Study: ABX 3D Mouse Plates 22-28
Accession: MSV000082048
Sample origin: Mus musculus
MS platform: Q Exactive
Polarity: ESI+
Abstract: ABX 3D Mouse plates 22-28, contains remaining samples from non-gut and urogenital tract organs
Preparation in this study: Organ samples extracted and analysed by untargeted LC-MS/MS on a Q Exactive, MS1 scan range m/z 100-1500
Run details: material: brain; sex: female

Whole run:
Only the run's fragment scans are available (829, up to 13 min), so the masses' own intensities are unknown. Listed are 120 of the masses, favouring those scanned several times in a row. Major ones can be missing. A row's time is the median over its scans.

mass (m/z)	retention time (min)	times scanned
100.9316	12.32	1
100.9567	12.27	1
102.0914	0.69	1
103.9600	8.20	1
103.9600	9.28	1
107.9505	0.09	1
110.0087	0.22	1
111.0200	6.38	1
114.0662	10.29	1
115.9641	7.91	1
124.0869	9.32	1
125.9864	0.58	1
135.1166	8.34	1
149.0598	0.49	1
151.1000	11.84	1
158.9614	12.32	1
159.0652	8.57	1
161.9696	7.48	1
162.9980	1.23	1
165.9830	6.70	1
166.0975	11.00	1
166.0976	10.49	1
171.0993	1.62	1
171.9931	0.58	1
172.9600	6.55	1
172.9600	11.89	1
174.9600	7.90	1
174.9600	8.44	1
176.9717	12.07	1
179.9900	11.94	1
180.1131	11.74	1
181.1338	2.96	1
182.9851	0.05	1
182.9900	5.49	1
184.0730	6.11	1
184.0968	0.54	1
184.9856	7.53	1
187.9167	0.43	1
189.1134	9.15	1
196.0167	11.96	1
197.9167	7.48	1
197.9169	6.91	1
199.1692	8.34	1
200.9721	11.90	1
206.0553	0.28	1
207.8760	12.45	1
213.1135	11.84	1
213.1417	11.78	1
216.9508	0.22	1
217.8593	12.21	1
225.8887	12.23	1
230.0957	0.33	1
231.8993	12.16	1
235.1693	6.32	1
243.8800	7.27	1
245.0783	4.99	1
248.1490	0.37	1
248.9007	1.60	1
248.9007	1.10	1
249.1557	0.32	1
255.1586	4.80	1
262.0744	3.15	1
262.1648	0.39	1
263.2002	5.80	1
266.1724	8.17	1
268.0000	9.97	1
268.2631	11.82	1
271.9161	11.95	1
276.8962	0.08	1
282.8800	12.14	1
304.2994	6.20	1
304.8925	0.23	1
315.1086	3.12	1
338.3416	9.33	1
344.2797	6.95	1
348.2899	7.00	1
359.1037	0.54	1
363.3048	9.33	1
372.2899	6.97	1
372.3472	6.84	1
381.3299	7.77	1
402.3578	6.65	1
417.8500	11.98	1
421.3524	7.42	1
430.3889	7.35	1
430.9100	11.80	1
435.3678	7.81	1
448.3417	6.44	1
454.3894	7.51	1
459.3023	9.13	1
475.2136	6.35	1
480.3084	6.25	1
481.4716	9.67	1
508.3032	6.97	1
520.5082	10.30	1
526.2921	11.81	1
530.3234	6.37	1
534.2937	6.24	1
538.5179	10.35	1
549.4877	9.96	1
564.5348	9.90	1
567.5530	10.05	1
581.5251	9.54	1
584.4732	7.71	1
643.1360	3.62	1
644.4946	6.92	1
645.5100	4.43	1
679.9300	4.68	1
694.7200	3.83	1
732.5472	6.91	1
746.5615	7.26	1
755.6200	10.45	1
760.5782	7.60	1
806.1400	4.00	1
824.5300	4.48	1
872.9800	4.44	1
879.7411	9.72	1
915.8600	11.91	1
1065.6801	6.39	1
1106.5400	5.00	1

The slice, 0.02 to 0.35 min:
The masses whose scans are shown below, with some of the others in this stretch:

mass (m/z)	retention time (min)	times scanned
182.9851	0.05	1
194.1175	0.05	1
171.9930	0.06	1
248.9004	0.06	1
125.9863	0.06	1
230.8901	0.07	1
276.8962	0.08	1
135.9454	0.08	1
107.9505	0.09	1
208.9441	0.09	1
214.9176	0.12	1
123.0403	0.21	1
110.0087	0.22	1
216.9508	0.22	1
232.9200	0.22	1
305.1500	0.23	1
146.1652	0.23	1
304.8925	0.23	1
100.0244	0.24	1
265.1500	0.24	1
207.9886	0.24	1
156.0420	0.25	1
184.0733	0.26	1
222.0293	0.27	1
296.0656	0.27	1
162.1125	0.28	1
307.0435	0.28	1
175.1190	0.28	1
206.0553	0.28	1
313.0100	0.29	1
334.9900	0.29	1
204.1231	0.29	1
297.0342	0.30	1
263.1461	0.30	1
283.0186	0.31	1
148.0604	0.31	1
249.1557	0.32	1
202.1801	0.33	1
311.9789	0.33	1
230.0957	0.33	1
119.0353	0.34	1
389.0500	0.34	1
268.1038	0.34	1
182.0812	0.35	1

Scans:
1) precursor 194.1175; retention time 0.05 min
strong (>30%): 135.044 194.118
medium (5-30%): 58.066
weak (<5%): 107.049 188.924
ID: [M]+ of C11H16NO2; best candidate, uncertain: (4-carboxyphenyl)methyl-trimethylazanium, C[N+](C)(C)Cc1ccc(C(=O)O)cc1.
Peak assignments: 194.118 C11H16NO2+ precursor; 135.044 C8H7O2+; 107.049 C7H7O+; 58.066 C3H8N+
Candidates for C11H16NO2 [M]+, with the chance of each: (4-carboxyphenyl)methyl-trimethylazanium, C[N+](C)(C)Cc1ccc(C(=O)O)cc1, p=0.58; (3-carboxyphenyl)methyl-trimethylazanium, C[N+](C)(C)Cc1cccc(C(=O)O)c1, p=0.06; none of these, p=0.36

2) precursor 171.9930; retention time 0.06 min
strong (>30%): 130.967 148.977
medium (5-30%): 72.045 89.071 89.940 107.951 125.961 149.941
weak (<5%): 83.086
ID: Likely inorganic or metal-containing ion.

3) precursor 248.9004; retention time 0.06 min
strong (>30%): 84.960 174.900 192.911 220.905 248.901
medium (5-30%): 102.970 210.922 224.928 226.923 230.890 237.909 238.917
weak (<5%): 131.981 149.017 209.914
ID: Likely inorganic or metal-containing ion.

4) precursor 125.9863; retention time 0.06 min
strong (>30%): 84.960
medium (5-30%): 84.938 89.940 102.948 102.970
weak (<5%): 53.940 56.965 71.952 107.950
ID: Likely inorganic or metal-containing ion.

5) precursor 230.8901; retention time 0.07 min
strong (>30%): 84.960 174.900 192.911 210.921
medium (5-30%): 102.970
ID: Likely inorganic or metal-containing ion.

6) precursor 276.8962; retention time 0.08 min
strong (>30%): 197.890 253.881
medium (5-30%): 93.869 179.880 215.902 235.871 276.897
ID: Likely inorganic or metal-containing ion.

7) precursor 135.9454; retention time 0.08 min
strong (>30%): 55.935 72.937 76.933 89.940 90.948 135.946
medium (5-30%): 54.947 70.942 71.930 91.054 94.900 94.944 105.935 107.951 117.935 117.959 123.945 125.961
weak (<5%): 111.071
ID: Likely inorganic or metal-containing ion.

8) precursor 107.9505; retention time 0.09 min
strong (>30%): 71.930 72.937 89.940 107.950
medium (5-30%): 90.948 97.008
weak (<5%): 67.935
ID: Likely inorganic or metal-containing ion.

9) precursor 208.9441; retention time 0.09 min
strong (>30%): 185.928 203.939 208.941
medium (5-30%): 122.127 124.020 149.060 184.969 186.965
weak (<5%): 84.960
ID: Likely inorganic or metal-containing ion.

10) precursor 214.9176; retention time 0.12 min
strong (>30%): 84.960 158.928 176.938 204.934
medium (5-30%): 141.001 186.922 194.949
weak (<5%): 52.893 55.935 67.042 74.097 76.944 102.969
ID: Likely inorganic or metal-containing ion.

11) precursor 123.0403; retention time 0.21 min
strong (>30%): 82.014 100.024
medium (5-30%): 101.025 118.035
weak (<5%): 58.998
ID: Reads as magnesium adduct ion (MgC4H7N2O+).

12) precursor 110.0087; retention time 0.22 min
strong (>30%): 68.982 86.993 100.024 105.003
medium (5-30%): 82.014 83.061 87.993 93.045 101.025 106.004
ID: Reads as magnesium adduct ion (MgC3H4NO2+).

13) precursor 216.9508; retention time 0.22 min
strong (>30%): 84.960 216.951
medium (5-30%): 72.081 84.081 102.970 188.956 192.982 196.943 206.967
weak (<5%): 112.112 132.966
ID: Likely inorganic or metal-containing ion.

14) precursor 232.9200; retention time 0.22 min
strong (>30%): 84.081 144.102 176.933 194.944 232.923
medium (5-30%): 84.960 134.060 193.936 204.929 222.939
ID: Likely inorganic or metal-containing ion. This scan alone may not settle the call.

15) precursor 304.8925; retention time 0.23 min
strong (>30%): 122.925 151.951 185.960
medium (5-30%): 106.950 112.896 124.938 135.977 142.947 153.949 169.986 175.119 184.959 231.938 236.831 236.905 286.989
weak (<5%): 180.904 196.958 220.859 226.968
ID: Likely inorganic or metal-containing ion.

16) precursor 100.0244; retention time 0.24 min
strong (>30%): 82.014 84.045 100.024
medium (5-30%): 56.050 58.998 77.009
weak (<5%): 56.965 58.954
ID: Reads as magnesium adduct ion (MgC2H6NO2+). This scan alone may not settle the call.

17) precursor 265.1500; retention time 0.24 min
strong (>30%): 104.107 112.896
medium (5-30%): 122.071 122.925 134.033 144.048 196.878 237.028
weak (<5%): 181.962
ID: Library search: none. No confident formula. Small ions: 122.071 C6H8N3+, 104.107 C5H14NO+. Possible markers: 104.107 (choline).

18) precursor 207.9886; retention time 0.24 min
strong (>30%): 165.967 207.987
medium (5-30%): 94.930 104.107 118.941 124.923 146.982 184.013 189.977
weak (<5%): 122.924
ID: Likely inorganic or metal-containing ion.

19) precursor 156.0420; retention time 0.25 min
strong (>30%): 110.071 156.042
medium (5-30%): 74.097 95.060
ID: Likely inorganic or metal-containing ion. This scan alone may not settle the call.

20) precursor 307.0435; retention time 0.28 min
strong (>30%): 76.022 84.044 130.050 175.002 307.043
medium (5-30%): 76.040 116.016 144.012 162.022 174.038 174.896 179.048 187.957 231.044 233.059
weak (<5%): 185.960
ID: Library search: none. No confident formula. Losses from the precursor: C5H8O4 to 175.002. Small ions: 130.050 C5H8NO3+, 84.044 C4H6NO+, 76.040 C2H6NO2+. Possible markers: 84.044 (glutamate or glutamine fragment).

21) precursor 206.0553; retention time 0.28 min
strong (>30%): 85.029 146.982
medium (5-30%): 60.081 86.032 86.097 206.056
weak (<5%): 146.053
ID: [M+Na]+ of C5H14NO4P; best candidate, uncertain: Phosphocholine, C[N+](C)(C)CCOP(=O)([O-])O.
Peak assignments: 206.056 C5H14NNaO4P+ precursor; 146.982 C2H5NaO4P+; 86.097 C5H12N+; 60.081 C3H10N+
Candidates for C5H14NO4P [M+Na]+, with the chance of each: Phosphocholine, C[N+](C)(C)CCOP(=O)([O-])O, p=0.67; none of these, p=0.33

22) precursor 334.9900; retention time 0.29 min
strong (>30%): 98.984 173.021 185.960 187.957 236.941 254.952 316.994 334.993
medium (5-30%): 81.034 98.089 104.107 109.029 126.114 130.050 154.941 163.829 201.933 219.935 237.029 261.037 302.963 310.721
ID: Likely inorganic or metal-containing ion.

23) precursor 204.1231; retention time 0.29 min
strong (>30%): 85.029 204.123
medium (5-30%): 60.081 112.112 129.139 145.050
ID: [M]+ of C9H18NO4; a weak lead is Acetylcarnitine, CC(=O)OC(CC(=O)O)C[N+](C)(C)C or something close to it.
Peak assignments: 204.123 C9H18NO4+ precursor; 145.050 C6H9O4+; 112.112 C7H14N+; 85.029 C4H5O2+; 60.081 C3H10N+

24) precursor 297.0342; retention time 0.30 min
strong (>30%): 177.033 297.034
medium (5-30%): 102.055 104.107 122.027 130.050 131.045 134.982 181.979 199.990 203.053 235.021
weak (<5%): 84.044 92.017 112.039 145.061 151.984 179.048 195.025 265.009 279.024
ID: Ion formula probably C7H15NaO9P+. This ion alone may not settle the call.

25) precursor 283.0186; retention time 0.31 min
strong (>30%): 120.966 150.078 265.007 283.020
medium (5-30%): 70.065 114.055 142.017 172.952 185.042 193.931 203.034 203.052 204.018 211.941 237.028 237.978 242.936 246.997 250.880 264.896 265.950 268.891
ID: C6H13NaO9P+; most likely C6H13O9P as [M+Na]+. No structure assigned. Much of the strong signal is not assigned to this ion.

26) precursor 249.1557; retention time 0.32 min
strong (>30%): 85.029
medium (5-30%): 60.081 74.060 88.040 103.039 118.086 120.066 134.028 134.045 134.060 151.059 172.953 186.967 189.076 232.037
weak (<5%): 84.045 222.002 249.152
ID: Ion formula probably C9H21N4O4+. This ion alone may not settle the call.
Peak assignments: 134.060 C8H8NO+; 134.045 C4H8NO4+; 120.066 C4H10NO3+; 118.086 C5H12NO2+; 103.039 C4H7O3+; 88.040 C3H6NO2+; 85.029 C4H5O2+; 84.045 C4H6NO+; 74.060 C3H8NO+; 60.081 C3H10N+

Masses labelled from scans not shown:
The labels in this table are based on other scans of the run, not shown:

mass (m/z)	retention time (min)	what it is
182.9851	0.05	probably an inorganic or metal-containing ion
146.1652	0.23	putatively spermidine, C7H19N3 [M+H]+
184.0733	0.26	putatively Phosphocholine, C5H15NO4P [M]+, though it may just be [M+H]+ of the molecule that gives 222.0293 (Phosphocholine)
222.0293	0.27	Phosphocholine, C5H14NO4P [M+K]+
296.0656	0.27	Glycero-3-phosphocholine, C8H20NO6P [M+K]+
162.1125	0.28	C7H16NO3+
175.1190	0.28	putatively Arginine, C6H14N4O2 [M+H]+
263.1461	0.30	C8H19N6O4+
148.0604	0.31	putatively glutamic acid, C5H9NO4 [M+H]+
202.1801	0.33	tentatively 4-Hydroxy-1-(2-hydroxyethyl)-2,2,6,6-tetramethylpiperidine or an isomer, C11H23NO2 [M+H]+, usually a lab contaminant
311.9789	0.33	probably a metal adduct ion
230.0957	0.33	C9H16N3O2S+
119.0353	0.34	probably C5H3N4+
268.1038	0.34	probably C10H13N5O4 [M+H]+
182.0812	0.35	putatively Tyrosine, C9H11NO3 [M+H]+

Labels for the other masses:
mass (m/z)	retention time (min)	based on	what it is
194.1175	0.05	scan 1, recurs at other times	tentatively (4-carboxyphenyl)methyl-trimethylazanium, C11H16NO2 [M]+, usually a lab contaminant (perhaps background, or a peak's tail)
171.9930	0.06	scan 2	probably an inorganic or metal-containing ion
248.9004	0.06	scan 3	probably an inorganic or metal-containing ion
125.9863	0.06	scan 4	probably an inorganic or metal-containing ion
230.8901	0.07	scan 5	probably an inorganic or metal-containing ion
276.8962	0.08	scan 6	probably an inorganic or metal-containing ion
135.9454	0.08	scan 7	probably an inorganic or metal-containing ion
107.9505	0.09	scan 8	probably an inorganic or metal-containing ion
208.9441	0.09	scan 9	probably an inorganic or metal-containing ion
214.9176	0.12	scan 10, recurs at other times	probably an inorganic or metal-containing ion (perhaps background, or a peak's tail)
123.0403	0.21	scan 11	probably a magnesium adduct ion
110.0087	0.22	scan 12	probably a magnesium adduct ion
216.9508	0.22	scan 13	probably an inorganic or metal-containing ion
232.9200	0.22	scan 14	probably an inorganic or metal-containing ion
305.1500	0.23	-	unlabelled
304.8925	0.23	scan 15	probably an inorganic or metal-containing ion
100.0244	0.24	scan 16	probably a magnesium adduct ion
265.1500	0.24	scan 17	unlabelled
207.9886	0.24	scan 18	probably an inorganic or metal-containing ion
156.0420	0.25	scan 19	probably an inorganic or metal-containing ion
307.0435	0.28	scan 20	unlabelled
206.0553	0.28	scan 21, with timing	probably [M+Na]+ of the molecule that gives 222.0293 (Phosphocholine)
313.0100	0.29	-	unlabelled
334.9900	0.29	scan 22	probably an inorganic or metal-containing ion
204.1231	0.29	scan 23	tentatively Acetylcarnitine or an isomer, C9H18NO4 [M]+
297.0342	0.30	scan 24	tentatively C7H15NaO9P+
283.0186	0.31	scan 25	probably C6H13O9P [M+Na]+ (the spectrum may be mixed)
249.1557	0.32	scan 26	tentatively C9H21N4O4+
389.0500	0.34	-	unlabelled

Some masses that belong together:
- At 0.27 min, 2 masses probably come from one molecule, Phosphocholine (C5H14NO4P): 222.0293 [M+K]+ and 206.0553 [M+Na]+.